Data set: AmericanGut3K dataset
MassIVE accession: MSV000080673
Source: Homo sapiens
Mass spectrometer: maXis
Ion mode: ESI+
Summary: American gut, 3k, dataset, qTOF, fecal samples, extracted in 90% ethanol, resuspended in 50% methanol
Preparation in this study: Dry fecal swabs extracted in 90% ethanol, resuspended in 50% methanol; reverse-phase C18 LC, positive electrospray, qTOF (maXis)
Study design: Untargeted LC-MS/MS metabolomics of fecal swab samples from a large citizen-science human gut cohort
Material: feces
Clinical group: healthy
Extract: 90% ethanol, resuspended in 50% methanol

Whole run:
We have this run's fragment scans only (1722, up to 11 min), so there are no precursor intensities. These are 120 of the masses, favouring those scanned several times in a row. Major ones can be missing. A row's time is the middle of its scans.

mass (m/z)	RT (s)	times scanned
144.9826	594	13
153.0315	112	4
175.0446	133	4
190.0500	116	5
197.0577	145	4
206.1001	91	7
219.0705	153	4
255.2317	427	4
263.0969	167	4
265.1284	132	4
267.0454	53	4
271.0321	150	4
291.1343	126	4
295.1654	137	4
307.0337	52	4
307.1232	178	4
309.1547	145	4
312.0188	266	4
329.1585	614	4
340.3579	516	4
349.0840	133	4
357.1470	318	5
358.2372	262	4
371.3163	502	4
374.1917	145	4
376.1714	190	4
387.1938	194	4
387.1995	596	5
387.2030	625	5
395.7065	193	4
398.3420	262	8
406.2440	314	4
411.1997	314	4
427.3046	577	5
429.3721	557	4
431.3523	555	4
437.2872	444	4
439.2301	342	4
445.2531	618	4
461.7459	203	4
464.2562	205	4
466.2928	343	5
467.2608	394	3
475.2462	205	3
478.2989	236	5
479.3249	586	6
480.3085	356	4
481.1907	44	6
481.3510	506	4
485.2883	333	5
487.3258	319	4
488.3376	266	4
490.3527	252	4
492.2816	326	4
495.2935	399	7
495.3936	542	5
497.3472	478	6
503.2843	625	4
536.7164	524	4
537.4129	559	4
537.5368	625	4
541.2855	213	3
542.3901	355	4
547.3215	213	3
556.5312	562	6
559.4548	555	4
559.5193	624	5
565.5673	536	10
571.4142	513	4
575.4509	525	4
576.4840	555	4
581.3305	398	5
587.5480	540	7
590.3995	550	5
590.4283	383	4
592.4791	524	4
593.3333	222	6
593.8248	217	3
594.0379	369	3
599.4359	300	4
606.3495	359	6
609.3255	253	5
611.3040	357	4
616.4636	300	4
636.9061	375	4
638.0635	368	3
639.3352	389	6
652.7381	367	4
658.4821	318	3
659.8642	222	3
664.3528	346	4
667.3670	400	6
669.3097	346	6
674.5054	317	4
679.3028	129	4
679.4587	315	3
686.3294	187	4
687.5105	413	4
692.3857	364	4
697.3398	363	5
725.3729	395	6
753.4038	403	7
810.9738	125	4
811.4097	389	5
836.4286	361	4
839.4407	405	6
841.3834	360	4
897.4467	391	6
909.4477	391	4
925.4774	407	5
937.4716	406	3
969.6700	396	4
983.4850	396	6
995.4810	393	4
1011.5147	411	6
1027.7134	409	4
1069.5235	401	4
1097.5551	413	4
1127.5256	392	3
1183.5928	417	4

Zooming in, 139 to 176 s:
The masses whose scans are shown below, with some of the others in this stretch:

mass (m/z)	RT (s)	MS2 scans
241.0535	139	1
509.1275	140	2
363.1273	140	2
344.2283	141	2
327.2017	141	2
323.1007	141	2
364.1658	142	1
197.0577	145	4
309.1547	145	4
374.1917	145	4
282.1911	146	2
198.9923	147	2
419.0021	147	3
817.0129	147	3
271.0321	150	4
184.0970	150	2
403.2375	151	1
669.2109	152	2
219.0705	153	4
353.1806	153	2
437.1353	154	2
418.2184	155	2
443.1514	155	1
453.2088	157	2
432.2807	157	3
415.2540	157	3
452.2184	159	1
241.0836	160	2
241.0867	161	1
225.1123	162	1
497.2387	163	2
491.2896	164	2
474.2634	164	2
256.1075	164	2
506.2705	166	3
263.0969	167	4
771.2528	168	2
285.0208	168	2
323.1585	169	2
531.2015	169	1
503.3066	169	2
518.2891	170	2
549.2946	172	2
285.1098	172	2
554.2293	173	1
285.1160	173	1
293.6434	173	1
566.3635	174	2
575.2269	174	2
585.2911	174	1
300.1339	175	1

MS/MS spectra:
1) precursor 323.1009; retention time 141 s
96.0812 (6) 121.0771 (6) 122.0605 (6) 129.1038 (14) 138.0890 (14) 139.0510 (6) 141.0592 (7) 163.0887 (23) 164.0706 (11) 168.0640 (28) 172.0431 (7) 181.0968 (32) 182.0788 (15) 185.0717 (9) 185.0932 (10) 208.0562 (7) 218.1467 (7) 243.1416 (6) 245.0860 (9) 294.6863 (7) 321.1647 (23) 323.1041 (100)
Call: Small ions: 122.0605 C7H8NO+, 96.0812 C6H10N+.

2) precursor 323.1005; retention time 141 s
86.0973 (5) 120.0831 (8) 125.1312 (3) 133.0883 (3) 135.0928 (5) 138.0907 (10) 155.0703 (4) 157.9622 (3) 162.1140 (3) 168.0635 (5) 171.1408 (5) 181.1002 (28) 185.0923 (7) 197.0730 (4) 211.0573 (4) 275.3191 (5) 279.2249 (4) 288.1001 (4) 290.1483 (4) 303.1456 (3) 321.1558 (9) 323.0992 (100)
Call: Small ions: 155.0703 C8H11O3+, 86.0973 C5H12N+. Possible markers: 86.0973 (leucine or isoleucine immonium).

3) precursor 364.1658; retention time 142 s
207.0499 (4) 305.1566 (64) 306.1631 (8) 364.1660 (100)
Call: Best ion formula, uncertain: C21H22N3O3+. A better scan would help confirm this.

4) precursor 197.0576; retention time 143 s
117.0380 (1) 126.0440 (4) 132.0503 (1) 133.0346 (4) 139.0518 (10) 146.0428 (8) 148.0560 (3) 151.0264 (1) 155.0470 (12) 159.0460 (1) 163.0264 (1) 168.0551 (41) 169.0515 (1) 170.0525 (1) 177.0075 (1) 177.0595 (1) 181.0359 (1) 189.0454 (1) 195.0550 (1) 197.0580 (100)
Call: Best ion formula, uncertain: C11H10NaO2+. Another ion of the same compound would help confirm this.
Peak assignments:
  168.0551: C10H9NaO+•
  155.0470: C9H8NaO+ (C2H2O lost)

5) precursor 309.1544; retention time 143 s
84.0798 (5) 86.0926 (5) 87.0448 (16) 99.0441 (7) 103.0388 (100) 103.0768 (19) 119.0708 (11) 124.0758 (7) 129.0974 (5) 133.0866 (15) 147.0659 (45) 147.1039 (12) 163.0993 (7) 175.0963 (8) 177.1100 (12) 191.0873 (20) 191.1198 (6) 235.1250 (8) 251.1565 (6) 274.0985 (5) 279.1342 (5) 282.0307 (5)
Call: Best ion formula, uncertain: C13H25O8+.
Peak assignments:
  175.0963: C8H15O4+
  147.0659: C6H11O4+
  119.0708: C5H11O3+
  103.0388: C4H7O3+
  99.0441: C5H7O2+
  87.0448: C4H7O2+
Ranked candidates for C13H24O8 [M+H]+:
  0.14 CCOC(=O)CCOCCOCCOCCOCC(=O)O
  0.09 O=C(O)COCCOCCOCCOCCC1OCCO1
  0.77 other

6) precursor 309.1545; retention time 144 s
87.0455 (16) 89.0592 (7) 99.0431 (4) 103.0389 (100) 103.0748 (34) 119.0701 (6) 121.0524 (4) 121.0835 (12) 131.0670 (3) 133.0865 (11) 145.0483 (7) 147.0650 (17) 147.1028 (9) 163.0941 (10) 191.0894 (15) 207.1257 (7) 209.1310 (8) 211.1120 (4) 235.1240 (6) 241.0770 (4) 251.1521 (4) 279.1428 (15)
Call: Best ion formula, uncertain: C13H25O8+.
Peak assignments:
  279.1428: C12H23O7+ (CH2O lost)
  147.0650: C6H11O4+
  145.0483: C6H9O4+
  119.0701: C5H11O3+
  103.0748: C5H11O2+
  103.0389: C4H7O3+
  99.0431: C5H7O2+
  89.0592: C4H9O2+

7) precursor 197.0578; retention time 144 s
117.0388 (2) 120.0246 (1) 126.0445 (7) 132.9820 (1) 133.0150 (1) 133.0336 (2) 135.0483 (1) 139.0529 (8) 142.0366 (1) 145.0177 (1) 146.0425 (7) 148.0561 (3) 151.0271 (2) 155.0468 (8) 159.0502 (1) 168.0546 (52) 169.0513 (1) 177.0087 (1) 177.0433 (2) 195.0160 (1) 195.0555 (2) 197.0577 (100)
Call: Best ion formula, uncertain: C11H10NaO2+. Another ion of the same compound would help confirm this.
Peak assignments:
  168.0546: C10H9NaO+•
  155.0468: C9H8NaO+ (C2H2O lost)
  139.0529: C11H7+

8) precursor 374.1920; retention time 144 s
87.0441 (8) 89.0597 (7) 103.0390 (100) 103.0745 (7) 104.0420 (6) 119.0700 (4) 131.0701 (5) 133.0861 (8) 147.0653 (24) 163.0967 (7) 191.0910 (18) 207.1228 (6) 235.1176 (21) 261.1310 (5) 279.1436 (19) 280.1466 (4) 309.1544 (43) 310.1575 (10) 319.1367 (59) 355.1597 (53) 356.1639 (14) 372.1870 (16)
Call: Small ions: 103.0390 C4H7O3+, 89.0597 C4H9O2+, 87.0441 C4H7O2+.

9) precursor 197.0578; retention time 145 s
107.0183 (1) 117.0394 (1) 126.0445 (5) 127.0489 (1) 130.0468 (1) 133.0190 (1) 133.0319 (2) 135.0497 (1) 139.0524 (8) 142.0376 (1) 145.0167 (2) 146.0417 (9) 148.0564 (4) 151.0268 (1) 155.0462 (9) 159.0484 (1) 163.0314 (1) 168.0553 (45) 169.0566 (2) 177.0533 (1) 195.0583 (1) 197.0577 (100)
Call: Best ion formula, uncertain: C11H10NaO2+. Another ion of the same compound would help confirm this.
Peak assignments:
  197.0577: C11H10NaO2+ (precursor)
  168.0553: C10H9NaO+•
  155.0462: C9H8NaO+ (C2H2O lost)

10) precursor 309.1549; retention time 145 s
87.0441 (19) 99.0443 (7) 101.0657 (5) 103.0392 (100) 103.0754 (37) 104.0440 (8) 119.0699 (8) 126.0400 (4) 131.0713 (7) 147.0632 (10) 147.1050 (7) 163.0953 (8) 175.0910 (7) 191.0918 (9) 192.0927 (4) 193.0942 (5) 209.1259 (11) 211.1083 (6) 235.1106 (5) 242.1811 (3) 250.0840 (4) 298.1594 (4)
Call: Best ion formula, uncertain: C13H25O8+. A better scan would help confirm this.
Peak assignments:
  191.0918: C8H15O5+
  163.0953: C7H15O4+
  119.0699: C5H11O3+
  103.0754: C5H11O2+
  103.0392: C4H7O3+
  99.0443: C5H7O2+
  87.0441: C4H7O2+
Ranked candidates for C13H24O8 [M+H]+:
  0.06 O=C(O)CCOCCOCCOCCOCC1OCCO1
  0.05 CCOC(=O)CCOCCOCCOCCOCC(=O)O
  0.03 O=C(OCCCCO)OCCCOC(=O)OCCCCO
  0.86 other

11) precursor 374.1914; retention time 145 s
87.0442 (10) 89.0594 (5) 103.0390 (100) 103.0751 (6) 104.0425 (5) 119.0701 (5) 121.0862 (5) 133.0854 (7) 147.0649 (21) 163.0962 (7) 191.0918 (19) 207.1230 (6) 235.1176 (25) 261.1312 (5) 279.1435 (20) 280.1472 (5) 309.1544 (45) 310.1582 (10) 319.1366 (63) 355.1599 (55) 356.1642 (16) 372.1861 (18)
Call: Small ions: 103.0390 C4H7O3+, 89.0594 C4H9O2+, 87.0442 C4H7O2+.

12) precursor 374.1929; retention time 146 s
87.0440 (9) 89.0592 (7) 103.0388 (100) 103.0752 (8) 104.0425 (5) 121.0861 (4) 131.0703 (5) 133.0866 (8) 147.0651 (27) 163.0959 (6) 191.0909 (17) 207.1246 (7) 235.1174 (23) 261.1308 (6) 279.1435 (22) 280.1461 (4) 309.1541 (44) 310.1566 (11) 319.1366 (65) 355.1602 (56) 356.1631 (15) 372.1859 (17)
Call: Small ions: 131.0703 C6H11O3+, 103.0388 C4H7O3+, 89.0592 C4H9O2+, 87.0440 C4H7O2+.

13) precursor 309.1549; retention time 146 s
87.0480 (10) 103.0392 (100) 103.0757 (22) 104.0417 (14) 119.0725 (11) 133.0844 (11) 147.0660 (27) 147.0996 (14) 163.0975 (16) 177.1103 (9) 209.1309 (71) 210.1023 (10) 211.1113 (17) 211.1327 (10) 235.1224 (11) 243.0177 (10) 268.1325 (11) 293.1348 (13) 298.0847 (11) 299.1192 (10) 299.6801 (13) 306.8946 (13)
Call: Best ion formula, uncertain: C13H25O8+. A better scan would help confirm this.

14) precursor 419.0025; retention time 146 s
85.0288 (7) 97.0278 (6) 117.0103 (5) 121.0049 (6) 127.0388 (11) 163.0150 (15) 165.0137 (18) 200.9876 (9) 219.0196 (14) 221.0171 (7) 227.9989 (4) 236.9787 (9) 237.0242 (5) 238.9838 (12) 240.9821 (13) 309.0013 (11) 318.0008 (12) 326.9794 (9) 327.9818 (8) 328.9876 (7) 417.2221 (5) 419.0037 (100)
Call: Best ion formula, uncertain: C12H19Cl3NaO8+. A better scan would help confirm this.
Peak assignments:
  326.9794: C8H14Cl3O7+ (C4H5NaO lost)
  240.9821: C11H7Cl2O2+
  238.9838: C6H10Cl2NaO4+
  221.0171: C6H11ClNaO5+
  219.0196: C12H8ClO2+
  200.9876: C9H7Cl2O+
  127.0388: C6H7O3+
  117.0103: C5H6ClO+
  97.0278: C5H5O2+
  85.0288: C4H5O2+

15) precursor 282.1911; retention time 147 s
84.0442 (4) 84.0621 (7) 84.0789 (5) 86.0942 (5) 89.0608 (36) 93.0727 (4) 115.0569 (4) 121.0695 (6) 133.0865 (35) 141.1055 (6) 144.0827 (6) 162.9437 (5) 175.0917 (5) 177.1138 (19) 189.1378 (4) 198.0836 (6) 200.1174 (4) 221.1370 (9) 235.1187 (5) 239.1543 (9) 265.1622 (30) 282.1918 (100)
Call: Best ion formula, uncertain: C12H28NO6+.

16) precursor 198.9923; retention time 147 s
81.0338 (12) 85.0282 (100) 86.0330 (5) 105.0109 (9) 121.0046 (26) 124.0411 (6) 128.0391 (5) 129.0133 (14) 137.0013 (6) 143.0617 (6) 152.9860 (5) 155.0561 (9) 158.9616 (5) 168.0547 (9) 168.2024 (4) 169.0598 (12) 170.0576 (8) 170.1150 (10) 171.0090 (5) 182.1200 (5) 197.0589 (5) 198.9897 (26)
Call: Best ion formula, uncertain: C6H9Cl2O3+.
Peak assignments:
  198.9897: C6H9Cl2O3+ (precursor)
  158.9616: C3H5Cl2O3+ (C3H4 lost)
  152.9860: C5H7Cl2O+ (CH2O2 lost)
  121.0046: C4H6ClO2+ (C2H3ClO lost)
  105.0109: C4H6ClO+ (C2H3ClO2 lost)
  85.0282: C4H5O2+
  81.0338: C5H5O+
Ranked candidates:
  0.04 3-hydroxy-3-methylpentanedioyl dichloride, CC(O)(CC(=O)Cl)CC(=O)Cl as [M+H]+
  0.04 1,1-dichloro-4,4-dimethoxybut-3-en-2-one, COC(=CC(=O)C(Cl)Cl)OC as [M+H]+
  0.03 5-chloro-6-(chloromethyl)oxane-2,3,4-triol, OC1OC(CCl)C(Cl)C(O)C1O as [M+H-H2O]+
  0.89 other

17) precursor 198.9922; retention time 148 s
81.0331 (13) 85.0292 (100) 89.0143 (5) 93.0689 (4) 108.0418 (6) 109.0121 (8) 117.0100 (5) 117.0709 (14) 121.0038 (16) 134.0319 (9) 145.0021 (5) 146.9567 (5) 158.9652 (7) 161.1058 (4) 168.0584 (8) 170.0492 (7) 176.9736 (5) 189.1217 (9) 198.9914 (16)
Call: Best ion formula, uncertain: C6H9Cl2O3+. May be an in-source fragment.
Peak assignments:
  198.9914: C6H9Cl2O3+ (precursor)
  121.0038: C4H6ClO2+ (C2H3ClO lost)
  117.0100: C5H6ClO+ (CH3ClO2 lost)
  89.0143: C4H6Cl+
  85.0292: C4H5O2+
  81.0331: C5H5O+

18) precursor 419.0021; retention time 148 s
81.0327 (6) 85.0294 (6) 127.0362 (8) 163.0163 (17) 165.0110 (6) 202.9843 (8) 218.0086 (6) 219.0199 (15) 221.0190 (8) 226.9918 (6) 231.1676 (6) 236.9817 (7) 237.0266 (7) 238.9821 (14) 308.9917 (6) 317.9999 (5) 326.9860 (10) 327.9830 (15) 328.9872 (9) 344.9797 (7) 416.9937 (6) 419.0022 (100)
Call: Best ion formula, uncertain: C12H19Cl3NaO8+. A better scan would help confirm this.

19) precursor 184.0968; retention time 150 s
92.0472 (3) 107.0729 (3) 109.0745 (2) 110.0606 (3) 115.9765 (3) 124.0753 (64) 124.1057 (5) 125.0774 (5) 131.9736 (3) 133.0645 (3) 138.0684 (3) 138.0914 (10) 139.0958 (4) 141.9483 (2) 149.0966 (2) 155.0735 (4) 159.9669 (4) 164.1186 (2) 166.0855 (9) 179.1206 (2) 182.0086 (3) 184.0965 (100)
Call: Likely formula C9H13NO3 ([M+H]+, ion C9H14NO3+). A better scan would help confirm this.
Peak assignments:
  184.0965: C9H14NO3+ (precursor)
  166.0855: C9H12NO2+ (H2O lost)
  138.0914: C8H12NO+ (CH2O2 lost)
  124.0753: C7H10NO+ (C2H4O2 lost)
  110.0606: C6H8NO+ (C3H6O2 lost)
Ranked candidates for C9H13NO3 [M+H]+:
  0.06 CC1(C)OC(=O)C2C(=O)NCCC21
  0.04 O=C(O)CC12CCCN1C(=O)CC2 (in silico)
  0.90 other

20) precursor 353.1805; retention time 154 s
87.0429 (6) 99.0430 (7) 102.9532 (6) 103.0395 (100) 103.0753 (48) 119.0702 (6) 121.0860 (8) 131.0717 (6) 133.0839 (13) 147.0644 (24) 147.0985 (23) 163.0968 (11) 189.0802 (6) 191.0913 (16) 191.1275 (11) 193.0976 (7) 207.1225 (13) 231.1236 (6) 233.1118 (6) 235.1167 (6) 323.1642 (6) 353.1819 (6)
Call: Likely formula C15H28O9 ([M+H]+, ion C15H29O9+).
Peak assignments:
  353.1819: C15H29O9+ (precursor)
  235.1167: C10H19O6+
  231.1236: C11H19O5+
  207.1225: C9H19O5+
  191.1275: C9H19O4+
  191.0913: C8H15O5+
  163.0968: C7H15O4+
  147.0644: C6H11O4+
  121.0860: C5H13O3+
  119.0702: C5H11O3+
  103.0753: C5H11O2+
  103.0395: C4H7O3+
  99.0430: C5H7O2+
  87.0429: C4H7O2+
Ranked candidates for C15H28O9 [M+H]+:
  0.15 O=C1COCCOCCOCCOCCOCCOCCOCO1 (in silico)
  0.85 other

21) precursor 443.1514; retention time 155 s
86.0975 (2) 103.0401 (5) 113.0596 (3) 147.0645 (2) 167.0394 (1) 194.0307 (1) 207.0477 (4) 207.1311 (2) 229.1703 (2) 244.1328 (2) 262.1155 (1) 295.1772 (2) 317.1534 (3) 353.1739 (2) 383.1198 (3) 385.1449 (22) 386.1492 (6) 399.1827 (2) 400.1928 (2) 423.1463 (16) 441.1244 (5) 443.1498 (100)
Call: Mass differences fit HF to 423.1463.

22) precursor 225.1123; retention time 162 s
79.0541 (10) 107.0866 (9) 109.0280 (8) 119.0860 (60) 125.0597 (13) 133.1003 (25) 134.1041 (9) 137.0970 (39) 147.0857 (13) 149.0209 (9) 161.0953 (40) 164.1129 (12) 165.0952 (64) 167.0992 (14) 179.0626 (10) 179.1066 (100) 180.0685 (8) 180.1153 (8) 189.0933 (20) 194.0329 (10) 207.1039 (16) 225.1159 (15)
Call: Composition C12H17O4+; not identified further. A better scan would help confirm this.
Peak assignments:
  179.1066: C11H15O2+ (CH2O2 lost)
  161.0953: C11H13O+ (CH2O2 + H2O lost)
  125.0597: C7H9O2+
  119.0860: C9H11+
  109.0280: C6H5O2+
  79.0541: C6H7+

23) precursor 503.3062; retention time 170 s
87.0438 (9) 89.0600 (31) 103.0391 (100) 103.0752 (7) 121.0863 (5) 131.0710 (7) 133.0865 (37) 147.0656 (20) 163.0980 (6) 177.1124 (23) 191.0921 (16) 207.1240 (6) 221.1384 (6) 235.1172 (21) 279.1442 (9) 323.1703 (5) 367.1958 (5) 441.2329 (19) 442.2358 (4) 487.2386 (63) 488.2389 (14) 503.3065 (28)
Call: Likely undecaethylene glycol, OCCOCCOCCOCCOCCOCCOCCOCCOCCOCCOCCO or a close isomer (C22H46O12, [M+H]+). Likely class: Organooxygen compounds.
Peak assignments:
  503.3065: C22H47O12+ (precursor)
  441.2329: C19H37O11+
  235.1172: C10H19O6+
  221.1384: C10H21O5+
  191.0921: C8H15O5+
  177.1124: C8H17O4+
  147.0656: C6H11O4+
  131.0710: C6H11O3+
  121.0863: C5H13O3+
  103.0752: C5H11O2+
  103.0391: C4H7O3+
  89.0600: C4H9O2+
  87.0438: C4H7O2+
Ranked candidates for C22H46O12 [M+H]+:
  0.47 undecaethylene glycol, OCCOCCOCCOCCOCCOCCOCCOCCOCCOCCOCCO
  0.53 other

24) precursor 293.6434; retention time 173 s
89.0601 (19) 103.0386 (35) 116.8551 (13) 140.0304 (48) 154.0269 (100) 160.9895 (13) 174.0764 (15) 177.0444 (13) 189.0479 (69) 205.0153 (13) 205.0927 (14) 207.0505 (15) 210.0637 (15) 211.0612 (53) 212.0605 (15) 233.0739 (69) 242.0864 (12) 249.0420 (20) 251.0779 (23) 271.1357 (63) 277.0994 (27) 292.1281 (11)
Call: Small ions: 89.0601 C4H9O2+. Possible markers: 89.0601 (polyethylene glycol unit).

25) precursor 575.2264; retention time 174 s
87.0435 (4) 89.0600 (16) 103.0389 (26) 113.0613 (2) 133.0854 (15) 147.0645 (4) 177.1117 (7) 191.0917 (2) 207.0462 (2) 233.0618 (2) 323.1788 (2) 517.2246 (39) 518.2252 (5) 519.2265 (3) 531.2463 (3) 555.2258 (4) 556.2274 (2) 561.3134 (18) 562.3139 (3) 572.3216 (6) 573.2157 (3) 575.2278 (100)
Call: Small ions: 103.0389 C4H7O3+, 89.0600 C4H9O2+, 87.0435 C4H7O2+. Possible markers: 89.0600 (polyethylene glycol unit).

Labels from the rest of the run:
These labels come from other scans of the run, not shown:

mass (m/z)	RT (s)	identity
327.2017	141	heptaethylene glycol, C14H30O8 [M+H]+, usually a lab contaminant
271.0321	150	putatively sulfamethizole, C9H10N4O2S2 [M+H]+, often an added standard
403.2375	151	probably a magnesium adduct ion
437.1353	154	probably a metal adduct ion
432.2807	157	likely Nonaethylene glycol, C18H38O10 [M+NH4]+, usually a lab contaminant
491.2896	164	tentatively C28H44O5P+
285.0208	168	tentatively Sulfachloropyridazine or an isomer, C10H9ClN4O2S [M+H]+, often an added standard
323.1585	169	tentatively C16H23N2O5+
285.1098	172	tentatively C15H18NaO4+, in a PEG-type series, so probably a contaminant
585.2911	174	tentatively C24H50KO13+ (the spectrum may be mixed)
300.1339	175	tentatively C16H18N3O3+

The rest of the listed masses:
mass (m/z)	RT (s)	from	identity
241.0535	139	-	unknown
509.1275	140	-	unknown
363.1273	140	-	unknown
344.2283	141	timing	probably [M+NH4]+ of the molecule that gives 327.2017 (heptaethylene glycol), usually a lab contaminant
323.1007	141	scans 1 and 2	unknown
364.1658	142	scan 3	tentatively C21H22N3O3+
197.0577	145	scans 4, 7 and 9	tentatively C11H10NaO2+, in a PEG-type series, so probably a contaminant
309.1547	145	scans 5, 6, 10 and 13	tentatively C13H25O8+
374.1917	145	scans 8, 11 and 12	unknown
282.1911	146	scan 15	tentatively C12H28NO6+
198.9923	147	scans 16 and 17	tentatively C6H9Cl2O3+
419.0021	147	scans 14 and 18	tentatively C12H19Cl3NaO8+
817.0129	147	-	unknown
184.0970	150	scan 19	probably C9H13NO3 [M+H]+
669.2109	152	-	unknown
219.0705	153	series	likely an ethoxylated polymer, one of a series 44.026 Da apart in neutral mass
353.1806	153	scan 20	probably C15H28O9 [M+H]+
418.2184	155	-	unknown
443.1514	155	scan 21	unknown
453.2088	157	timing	probably [M+K]+ of the molecule that gives 432.2807 (likely Nonaethylene glycol), usually a lab contaminant
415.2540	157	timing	probably [M+H]+ of the molecule that gives 432.2807 (likely Nonaethylene glycol), usually a lab contaminant
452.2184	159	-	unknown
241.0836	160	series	likely an ethoxylated polymer, one of a series 44.026 Da apart in neutral mass
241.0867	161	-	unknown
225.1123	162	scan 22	probably C12H17O4+
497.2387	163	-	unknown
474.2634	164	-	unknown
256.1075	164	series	likely an ethoxylated polymer, one of a series 44.026 Da apart in neutral mass
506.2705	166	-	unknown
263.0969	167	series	likely an ethoxylated polymer, one of a series 44.026 Da apart in neutral mass
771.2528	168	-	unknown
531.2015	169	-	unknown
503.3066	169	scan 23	likely undecaethylene glycol or an isomer, C22H46O12 [M+H]+, usually a lab contaminant
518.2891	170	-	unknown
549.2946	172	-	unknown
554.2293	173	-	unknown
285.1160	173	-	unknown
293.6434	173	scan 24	unknown
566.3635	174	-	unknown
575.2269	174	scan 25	unknown

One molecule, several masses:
- At 141 s, 2 masses probably come from one molecule, heptaethylene glycol (C14H30O8), usually a lab contaminant: 327.2017 [M+H]+ and 344.2283 [M+NH4]+.
- At 157 s, 3 masses probably come from one molecule, likely Nonaethylene glycol (C18H38O10), usually a lab contaminant: 432.2807 [M+NH4]+, 415.2540 [M+H]+ and 453.2088 [M+K]+.